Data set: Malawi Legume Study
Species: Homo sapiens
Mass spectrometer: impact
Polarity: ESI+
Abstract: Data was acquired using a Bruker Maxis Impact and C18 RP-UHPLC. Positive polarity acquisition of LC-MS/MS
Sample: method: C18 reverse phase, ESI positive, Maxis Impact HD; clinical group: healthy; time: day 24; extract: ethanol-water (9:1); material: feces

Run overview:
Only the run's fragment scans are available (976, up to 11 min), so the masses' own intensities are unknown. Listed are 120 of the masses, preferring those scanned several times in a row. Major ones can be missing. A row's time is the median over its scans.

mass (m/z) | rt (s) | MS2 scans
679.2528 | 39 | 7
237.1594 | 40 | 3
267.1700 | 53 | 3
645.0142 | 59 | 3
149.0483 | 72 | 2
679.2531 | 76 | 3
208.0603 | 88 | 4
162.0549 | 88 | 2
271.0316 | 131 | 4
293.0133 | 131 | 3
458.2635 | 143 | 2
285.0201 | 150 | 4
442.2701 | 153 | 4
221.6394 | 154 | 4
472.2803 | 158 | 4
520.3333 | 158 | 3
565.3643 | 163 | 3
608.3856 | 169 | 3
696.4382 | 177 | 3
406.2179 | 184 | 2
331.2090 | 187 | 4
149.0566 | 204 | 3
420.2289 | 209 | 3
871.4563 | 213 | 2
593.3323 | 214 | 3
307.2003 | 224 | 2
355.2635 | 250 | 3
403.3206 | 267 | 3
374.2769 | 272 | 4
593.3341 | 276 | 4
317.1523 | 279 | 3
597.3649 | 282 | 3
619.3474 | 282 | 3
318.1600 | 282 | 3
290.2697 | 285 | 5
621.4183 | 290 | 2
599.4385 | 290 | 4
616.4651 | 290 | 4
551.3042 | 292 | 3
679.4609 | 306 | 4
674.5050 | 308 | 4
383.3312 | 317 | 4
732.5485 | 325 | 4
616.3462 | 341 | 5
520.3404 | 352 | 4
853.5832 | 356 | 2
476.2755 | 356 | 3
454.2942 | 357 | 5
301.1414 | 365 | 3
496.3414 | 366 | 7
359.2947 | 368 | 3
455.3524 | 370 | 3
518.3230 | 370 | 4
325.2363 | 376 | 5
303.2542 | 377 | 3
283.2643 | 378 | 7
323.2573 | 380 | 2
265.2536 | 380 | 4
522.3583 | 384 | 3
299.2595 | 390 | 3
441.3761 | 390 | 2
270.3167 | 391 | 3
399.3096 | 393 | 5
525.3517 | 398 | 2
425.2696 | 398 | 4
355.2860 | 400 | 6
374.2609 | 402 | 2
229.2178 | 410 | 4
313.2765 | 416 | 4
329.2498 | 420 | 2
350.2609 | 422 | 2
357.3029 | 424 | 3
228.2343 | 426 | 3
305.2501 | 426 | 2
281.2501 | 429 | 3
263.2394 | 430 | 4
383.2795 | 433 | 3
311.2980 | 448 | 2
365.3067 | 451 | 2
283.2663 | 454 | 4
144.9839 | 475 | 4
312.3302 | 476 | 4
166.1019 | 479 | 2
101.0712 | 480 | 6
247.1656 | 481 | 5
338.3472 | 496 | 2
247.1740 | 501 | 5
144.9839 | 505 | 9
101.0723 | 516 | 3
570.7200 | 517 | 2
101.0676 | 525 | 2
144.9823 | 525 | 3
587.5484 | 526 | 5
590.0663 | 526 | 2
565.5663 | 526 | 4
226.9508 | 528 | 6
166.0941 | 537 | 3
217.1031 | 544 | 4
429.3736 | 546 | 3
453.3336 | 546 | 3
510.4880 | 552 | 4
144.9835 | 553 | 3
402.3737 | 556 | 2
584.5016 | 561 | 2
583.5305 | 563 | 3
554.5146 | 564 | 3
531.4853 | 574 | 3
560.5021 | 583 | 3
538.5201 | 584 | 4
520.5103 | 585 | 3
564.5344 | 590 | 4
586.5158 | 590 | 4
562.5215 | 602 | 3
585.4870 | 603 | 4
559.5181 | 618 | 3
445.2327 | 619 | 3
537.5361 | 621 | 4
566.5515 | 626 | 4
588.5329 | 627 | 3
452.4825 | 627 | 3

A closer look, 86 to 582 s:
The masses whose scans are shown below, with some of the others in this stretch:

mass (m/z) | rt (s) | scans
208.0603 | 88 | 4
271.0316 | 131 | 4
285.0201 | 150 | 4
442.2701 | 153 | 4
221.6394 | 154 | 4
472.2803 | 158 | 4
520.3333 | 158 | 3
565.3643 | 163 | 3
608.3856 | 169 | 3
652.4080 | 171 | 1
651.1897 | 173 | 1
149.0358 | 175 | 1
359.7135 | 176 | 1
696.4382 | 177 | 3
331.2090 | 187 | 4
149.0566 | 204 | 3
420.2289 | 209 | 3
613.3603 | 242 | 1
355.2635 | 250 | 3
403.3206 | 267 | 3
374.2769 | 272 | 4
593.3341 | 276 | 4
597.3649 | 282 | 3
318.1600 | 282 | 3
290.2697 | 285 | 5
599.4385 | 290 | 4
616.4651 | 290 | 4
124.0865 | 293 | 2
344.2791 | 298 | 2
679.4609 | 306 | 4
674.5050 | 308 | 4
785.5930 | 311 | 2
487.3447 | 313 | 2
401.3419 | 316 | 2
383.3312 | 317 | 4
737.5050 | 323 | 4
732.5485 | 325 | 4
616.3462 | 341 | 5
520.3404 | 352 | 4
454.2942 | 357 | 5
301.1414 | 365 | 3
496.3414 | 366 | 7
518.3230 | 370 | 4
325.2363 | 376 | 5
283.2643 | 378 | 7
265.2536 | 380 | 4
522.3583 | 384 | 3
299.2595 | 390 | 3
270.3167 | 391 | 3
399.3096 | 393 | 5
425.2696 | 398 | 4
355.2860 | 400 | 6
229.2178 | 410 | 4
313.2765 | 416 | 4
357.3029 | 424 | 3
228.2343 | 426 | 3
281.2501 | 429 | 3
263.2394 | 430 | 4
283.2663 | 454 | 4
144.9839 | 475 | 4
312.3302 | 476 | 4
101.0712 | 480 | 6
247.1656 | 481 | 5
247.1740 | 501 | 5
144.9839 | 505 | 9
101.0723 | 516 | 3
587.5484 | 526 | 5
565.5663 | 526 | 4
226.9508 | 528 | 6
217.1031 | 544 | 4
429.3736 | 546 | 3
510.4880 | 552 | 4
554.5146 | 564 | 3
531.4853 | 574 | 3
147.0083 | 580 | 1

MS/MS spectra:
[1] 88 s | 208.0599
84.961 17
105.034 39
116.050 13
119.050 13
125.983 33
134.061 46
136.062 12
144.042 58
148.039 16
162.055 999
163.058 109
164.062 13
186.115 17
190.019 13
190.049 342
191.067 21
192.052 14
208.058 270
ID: Likely formula C10H9NO4 ([M+H]+, ion C10H10NO4+). (p = 0.97).
Ranked candidates for C10H9NO4 [M+H]+:
0.08 2-(6-hydroxy-2-oxo-1,3-dihydroindol-3-yl)acetic acid, O=C(O)CC1C(=O)Nc2cc(O)ccc21
0.07 2-(7-hydroxy-2-oxo-1,3-dihydroindol-3-yl)acetic acid, O=C(O)CC1C(=O)Nc2c(O)cccc21
0.05 2-(5-hydroxy-2-oxo-1,3-dihydroindol-3-yl)acetic acid, O=C(O)CC1C(=O)Nc2ccc(O)cc21 (in silico)
0.80 none of these
Peak formulas, by exact mass:
190.049 = C10H8NO3+
162.055 = C9H8NO2+
134.061 = C8H8NO+

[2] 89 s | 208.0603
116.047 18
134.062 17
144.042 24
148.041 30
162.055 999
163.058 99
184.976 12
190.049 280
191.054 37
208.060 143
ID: Likely formula C10H9NO4 ([M+H]+, ion C10H10NO4+). (p = 0.98).
Ranked candidates for C10H9NO4 [M+H]+:
0.08 2-(6-hydroxy-2-oxo-1,3-dihydroindol-3-yl)acetic acid, O=C(O)CC1C(=O)Nc2cc(O)ccc21
0.07 2-(7-hydroxy-2-oxo-1,3-dihydroindol-3-yl)acetic acid, O=C(O)CC1C(=O)Nc2c(O)cccc21
0.05 2-(5-hydroxy-2-oxo-1,3-dihydroindol-3-yl)acetic acid, O=C(O)CC1C(=O)Nc2ccc(O)cc21 (in silico)
0.80 none of these
Peak formulas, by exact mass:
208.060 = precursor
162.055 = C9H8NO2+

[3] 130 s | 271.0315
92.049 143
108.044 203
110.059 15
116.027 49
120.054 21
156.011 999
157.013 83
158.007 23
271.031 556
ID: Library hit: sulfamethizole; C9H10N4O2S2; [M+H]+; Cc1nnc(NS(=O)(=O)c2ccc(N)cc2)s1.
Peak formulas, by exact mass:
271.031 = precursor
156.011 = C6H6NO2S+ (piece *S(=O)(=O)c1ccc(N)cc1)
116.027 = C3H6N3S+
108.044 = C6H6NO+
92.049 = C6H6N+ (piece *c1ccc(N)cc1)

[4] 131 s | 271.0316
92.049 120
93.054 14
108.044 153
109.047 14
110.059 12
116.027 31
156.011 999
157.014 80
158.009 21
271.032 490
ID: Putatively sulfamethizole (C9H10N4O2S2, [M+H]+): Cc1nnc(NS(=O)(=O)c2ccc(N)cc2)s1.
Peak formulas, by exact mass:
271.032 = precursor
158.009 = C6H8NS2+
156.011 = C6H6NO2S+ (piece *S(=O)(=O)c1ccc(N)cc1)
116.027 = C3H6N3S+
108.044 = C6H6NO+
92.049 = C6H6N+ (piece *c1ccc(N)cc1)

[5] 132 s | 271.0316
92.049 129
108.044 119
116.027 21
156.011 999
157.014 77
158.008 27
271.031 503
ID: [M+H]+ of sulfamethizole (C9H10N4O2S2); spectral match. c1cc(N)ccc1S(=O)(=O)Nc1nnc(C)s1.
Peak formulas, by exact mass:
271.031 = precursor
156.011 = C6H6NO2S+ (piece *S(=O)(=O)c1ccc(N)cc1)
116.027 = C3H6N3S+
108.044 = C6H6NO+
92.049 = C6H6N+ (piece *c1ccc(N)cc1)

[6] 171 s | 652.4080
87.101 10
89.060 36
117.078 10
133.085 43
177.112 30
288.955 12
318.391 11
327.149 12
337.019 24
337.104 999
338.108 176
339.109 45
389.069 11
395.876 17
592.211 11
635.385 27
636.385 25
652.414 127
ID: Formula candidates: C35H58NO10+ 0.19.

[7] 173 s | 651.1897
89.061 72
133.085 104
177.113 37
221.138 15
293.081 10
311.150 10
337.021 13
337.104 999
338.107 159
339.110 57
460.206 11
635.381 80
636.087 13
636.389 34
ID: Formula candidates: C30H35O16+ 0.49; C28H36NaO16+ 0.24. Small ions: 89.061 C4H9O2+.

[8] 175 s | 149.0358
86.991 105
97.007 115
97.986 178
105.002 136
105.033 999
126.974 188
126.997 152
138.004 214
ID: Formula candidates: C7H5N2O2+ 0.24.

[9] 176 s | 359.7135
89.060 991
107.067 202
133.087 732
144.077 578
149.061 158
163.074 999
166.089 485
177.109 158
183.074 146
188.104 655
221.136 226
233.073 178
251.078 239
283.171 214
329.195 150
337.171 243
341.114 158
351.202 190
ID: Small ions: 89.060 C4H9O2+.

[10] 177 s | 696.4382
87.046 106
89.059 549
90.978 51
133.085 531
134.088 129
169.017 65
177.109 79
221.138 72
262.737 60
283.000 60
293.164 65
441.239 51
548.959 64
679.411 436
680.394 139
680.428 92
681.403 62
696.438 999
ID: Best structure, with high confidence: HO-PEG15-OH, OCCOCCOCCOCCOCCOCCOCCOCCOCCOCCOCCOCCOCCOCCOCCO (C30H62O16, [M+NH4]+). (p = 0.97).
Ranked candidates for C30H62O16 [M+NH4]+:
0.97 HO-PEG15-OH, OCCOCCOCCOCCOCCOCCOCCOCCOCCOCCOCCOCCOCCOCCOCCO
0.03 none of these
Peak formulas, by exact mass:
696.438 = precursor
679.411 = C30H63O16+
221.138 = C10H21O5+ (piece *CCOCCOCCOCCOCCO)
133.085 = C6H13O3+ (piece *CCOCCOCCO)
89.059 = C4H9O2+ (piece *CCOCCO)

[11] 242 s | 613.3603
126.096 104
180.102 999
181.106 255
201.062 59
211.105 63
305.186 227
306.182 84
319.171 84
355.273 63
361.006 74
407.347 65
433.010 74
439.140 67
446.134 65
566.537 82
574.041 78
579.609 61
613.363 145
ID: Ion formula probably C33H49N4O7+. (p = 0.57). Likely class: Tetrapyrroles and derivatives.
Peak formulas, by exact mass:
613.363 = precursor
319.171 = C22H23O2+
306.182 = C16H24N3O3+
305.186 = C17H25N2O3+
211.105 = C5H15N4O5+
201.062 = C6H9N4O4+
180.102 = C10H14NO2+

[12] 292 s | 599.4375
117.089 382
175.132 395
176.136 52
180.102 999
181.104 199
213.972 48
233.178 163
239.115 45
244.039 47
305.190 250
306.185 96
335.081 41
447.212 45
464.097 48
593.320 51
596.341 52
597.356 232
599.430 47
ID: Ion formula probably C30H63O11+. Much of the strong signal is not assigned to this ion.

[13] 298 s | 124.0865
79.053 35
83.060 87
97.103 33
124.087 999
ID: The ion is C6H10N3+. (p = 0.98).
Peak formulas, by exact mass:
124.087 = precursor
83.060 = C4H7N2+

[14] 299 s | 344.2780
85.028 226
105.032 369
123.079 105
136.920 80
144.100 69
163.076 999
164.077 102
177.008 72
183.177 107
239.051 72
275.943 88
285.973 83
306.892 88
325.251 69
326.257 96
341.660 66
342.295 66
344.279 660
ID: The ion is C19H38NO4+. This scan alone may not settle the call. (p = 0.97).
Peak formulas, by exact mass:
344.279 = precursor
163.076 = C10H11O2+
85.028 = C4H5O2+

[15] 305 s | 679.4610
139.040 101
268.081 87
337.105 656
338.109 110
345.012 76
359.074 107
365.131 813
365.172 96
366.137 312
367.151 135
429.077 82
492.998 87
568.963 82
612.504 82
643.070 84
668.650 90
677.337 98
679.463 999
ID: Ion formula probably C33H68NaO12+. Another ion of the same compound would help confirm this.

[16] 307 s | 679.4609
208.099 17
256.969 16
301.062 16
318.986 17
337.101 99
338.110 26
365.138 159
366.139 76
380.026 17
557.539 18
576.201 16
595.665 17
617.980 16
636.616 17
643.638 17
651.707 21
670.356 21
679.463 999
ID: Ion formula probably C33H68NaO12+. Another ion of the same compound would help confirm this.

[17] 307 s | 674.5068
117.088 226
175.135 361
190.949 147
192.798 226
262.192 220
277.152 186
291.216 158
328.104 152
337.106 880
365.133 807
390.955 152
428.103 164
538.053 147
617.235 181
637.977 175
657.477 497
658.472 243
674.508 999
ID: Ion formula probably C33H72NO12+. This scan alone may not settle the call.

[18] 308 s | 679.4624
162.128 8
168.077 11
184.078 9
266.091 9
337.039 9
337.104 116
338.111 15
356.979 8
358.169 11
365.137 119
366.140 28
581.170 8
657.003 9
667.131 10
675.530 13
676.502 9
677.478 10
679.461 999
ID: Ion formula probably C33H68NaO12+. Another ion of the same compound would help confirm this.

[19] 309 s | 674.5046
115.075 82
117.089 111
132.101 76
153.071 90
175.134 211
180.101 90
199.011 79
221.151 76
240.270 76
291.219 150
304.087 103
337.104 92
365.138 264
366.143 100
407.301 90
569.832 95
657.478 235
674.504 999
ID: Ion formula probably C33H72NO12+. This scan alone may not settle the call.

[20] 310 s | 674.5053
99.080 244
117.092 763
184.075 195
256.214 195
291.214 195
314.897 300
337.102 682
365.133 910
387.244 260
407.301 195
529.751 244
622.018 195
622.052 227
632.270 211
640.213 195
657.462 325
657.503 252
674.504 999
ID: Ion formula probably C33H72NO12+. This scan alone may not settle the call.

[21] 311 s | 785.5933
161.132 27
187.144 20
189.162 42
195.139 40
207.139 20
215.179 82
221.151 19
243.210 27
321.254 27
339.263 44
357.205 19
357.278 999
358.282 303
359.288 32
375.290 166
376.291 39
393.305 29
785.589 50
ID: The ion is C48H81O8+. (p = 1.00).
Peak formulas, by exact mass:
785.589 = precursor
375.290 = C24H39O3+
357.278 = C24H37O2+
215.179 = C16H23+
195.139 = C12H19O2+

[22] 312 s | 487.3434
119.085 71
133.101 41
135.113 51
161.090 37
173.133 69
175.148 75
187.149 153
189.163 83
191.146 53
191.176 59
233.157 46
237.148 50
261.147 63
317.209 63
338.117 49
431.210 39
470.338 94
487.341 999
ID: The ion is C30H47O5+.

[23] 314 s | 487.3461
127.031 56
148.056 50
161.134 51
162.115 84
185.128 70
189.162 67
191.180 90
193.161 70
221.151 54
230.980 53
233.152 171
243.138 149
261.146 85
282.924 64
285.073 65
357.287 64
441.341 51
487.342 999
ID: Ion formula probably C30H47O5+. This scan alone may not settle the call.

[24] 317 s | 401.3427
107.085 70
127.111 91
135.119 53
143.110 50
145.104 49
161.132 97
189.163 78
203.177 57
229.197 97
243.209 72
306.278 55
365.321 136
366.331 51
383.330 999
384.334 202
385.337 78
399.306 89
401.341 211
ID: The ion is C27H45O2+. (p = 1.00).
Ranked candidates for C27H44O2 [M+H]+:
0.25 alfacalcidol, C=C1C(=CC=C2CCCC3(C)C2CCC3C(C)CCCC(C)C)CC(O)CC1O
0.13 3beta-hydroxy-5-cholesten-26-al, CC(C=O)CCCC(C)C1CCC2C3CC=C4CC(O)CCC4(C)C3CCC12C
0.12 cholesta-5,7-dien-3beta,25-diol, CC(CCCC(C)(C)O)C1CCC2C3=CC=C4CC(O)CCC4(C)C3CCC21C
0.06 25-epoxycholesterol, CC(CCC1OC1(C)C)C1CCC2C3CC=C4CC(O)CCC4(C)C3CCC12C
0.44 none of these
Peak formulas, by exact mass:
401.341 = precursor
383.330 = C27H43O+
365.321 = C27H41+
189.163 = C14H21+
161.132 = C12H17+
127.111 = C8H15O+
107.085 = C8H11+

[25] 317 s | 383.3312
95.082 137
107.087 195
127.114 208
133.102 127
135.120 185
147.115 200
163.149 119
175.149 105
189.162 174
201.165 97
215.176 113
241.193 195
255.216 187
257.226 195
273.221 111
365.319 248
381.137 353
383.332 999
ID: Ion formula probably C27H43O+.

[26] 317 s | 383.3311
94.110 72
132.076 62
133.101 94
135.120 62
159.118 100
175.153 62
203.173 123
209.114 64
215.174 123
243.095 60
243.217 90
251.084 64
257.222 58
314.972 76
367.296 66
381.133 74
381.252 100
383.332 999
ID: The ion is C27H43O+. This scan alone may not settle the call.

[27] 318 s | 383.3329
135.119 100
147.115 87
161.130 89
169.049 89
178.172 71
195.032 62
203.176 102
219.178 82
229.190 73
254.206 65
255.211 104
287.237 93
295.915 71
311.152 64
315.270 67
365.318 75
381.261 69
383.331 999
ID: The ion is C27H43O+. This scan alone may not settle the call.

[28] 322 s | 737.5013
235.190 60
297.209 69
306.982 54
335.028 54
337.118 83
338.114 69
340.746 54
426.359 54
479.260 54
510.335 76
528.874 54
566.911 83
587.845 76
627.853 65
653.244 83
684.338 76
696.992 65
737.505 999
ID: The ion is C36H74NaO13+. Another ion of the same compound would help confirm this.

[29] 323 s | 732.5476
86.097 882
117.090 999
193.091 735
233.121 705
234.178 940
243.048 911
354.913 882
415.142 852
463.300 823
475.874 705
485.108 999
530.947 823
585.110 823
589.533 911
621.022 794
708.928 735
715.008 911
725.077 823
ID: Ion formula probably C36H78NO13+. This scan alone may not settle the call. Much of the strong signal is not assigned to this ion.

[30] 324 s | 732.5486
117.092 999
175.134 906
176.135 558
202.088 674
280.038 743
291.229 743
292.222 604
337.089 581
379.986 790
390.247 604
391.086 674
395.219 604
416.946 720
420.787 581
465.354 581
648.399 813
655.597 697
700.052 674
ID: Ion formula probably C36H78NO13+. This scan alone may not settle the call.

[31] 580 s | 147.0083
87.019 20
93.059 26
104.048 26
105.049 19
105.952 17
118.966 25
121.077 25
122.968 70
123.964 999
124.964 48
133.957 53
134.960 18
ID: Reads as inorganic or metal-containing ion. (p = 0.80)

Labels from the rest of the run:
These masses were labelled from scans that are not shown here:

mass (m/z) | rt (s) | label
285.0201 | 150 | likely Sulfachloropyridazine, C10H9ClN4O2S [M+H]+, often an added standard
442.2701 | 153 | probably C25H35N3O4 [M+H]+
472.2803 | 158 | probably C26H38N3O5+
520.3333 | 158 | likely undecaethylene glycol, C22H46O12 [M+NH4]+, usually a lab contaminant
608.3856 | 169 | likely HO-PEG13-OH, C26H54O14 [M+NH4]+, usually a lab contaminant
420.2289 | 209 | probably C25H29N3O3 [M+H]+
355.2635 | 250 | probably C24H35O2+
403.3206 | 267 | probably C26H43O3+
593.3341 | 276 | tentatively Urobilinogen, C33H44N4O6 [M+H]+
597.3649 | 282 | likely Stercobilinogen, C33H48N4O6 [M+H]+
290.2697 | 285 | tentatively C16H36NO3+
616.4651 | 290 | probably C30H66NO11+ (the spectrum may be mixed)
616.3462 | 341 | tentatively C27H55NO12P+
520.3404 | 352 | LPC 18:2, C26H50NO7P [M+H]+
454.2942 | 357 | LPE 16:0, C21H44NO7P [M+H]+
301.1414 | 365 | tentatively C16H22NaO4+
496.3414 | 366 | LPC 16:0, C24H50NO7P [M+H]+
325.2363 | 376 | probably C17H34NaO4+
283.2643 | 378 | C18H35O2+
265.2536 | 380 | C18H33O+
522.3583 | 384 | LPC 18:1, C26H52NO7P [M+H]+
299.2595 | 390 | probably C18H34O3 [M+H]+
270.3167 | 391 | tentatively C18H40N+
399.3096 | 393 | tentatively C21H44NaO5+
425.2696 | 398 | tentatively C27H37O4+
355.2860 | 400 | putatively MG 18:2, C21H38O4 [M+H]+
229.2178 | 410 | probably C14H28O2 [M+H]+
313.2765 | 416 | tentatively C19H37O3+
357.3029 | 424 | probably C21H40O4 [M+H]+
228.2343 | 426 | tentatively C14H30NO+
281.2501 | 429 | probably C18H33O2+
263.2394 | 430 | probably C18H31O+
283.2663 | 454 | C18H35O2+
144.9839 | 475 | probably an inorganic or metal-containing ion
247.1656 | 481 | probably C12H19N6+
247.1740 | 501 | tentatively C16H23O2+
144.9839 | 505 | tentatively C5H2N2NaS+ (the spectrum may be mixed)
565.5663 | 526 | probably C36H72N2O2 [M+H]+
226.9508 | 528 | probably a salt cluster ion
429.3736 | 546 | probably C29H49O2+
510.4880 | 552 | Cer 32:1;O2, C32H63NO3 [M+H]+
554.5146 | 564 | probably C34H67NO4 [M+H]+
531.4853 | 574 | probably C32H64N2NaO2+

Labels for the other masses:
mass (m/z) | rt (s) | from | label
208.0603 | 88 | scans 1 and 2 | probably C10H9NO4 [M+H]+
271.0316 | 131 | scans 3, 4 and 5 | putatively sulfamethizole, C9H10N4O2S2 [M+H]+, often an added standard
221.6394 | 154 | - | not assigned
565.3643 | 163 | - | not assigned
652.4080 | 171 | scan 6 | not assigned
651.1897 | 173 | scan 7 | not assigned
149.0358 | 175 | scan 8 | not assigned
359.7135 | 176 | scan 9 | not assigned
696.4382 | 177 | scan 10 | HO-PEG15-OH, C30H62O16 [M+NH4]+, usually a lab contaminant
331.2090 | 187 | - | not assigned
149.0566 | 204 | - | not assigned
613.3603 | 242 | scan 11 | tentatively C33H49N4O7+
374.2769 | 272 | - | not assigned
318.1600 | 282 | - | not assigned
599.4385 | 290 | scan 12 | tentatively C30H63O11+ (the spectrum may be mixed)
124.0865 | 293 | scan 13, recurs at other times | C6H10N3+ (perhaps background, or a peak's tail)
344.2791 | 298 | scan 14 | probably C19H38NO4+
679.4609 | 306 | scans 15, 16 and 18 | tentatively C33H68NaO12+
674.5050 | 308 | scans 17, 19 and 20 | tentatively C33H72NO12+
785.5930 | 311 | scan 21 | C48H81O8+
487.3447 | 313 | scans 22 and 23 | probably C30H47O5+
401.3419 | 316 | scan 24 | C27H45O2+
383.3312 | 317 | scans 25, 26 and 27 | tentatively C27H43O+
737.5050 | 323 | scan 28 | probably C36H74NaO13+
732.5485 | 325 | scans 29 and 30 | tentatively C36H78NO13+ (the spectrum may be mixed)
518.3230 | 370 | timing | probably [M+Na]+ of the molecule that gives 496.3414 (LPC 16:0)
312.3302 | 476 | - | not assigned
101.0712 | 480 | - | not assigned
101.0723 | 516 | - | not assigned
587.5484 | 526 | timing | probably [M+Na]+ of the molecule that gives 565.5663 (C36H72N2O2)
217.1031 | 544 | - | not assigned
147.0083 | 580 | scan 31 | probably an inorganic or metal-containing ion

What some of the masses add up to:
- At 366 s, 2 masses probably come from one molecule, LPC 16:0 (C24H50NO7P): 496.3414 [M+H]+ and 518.3230 [M+Na]+.
- At 526 s, 2 masses probably come from one molecule, C36H72N2O2: 565.5663 [M+H]+ and 587.5484 [M+Na]+.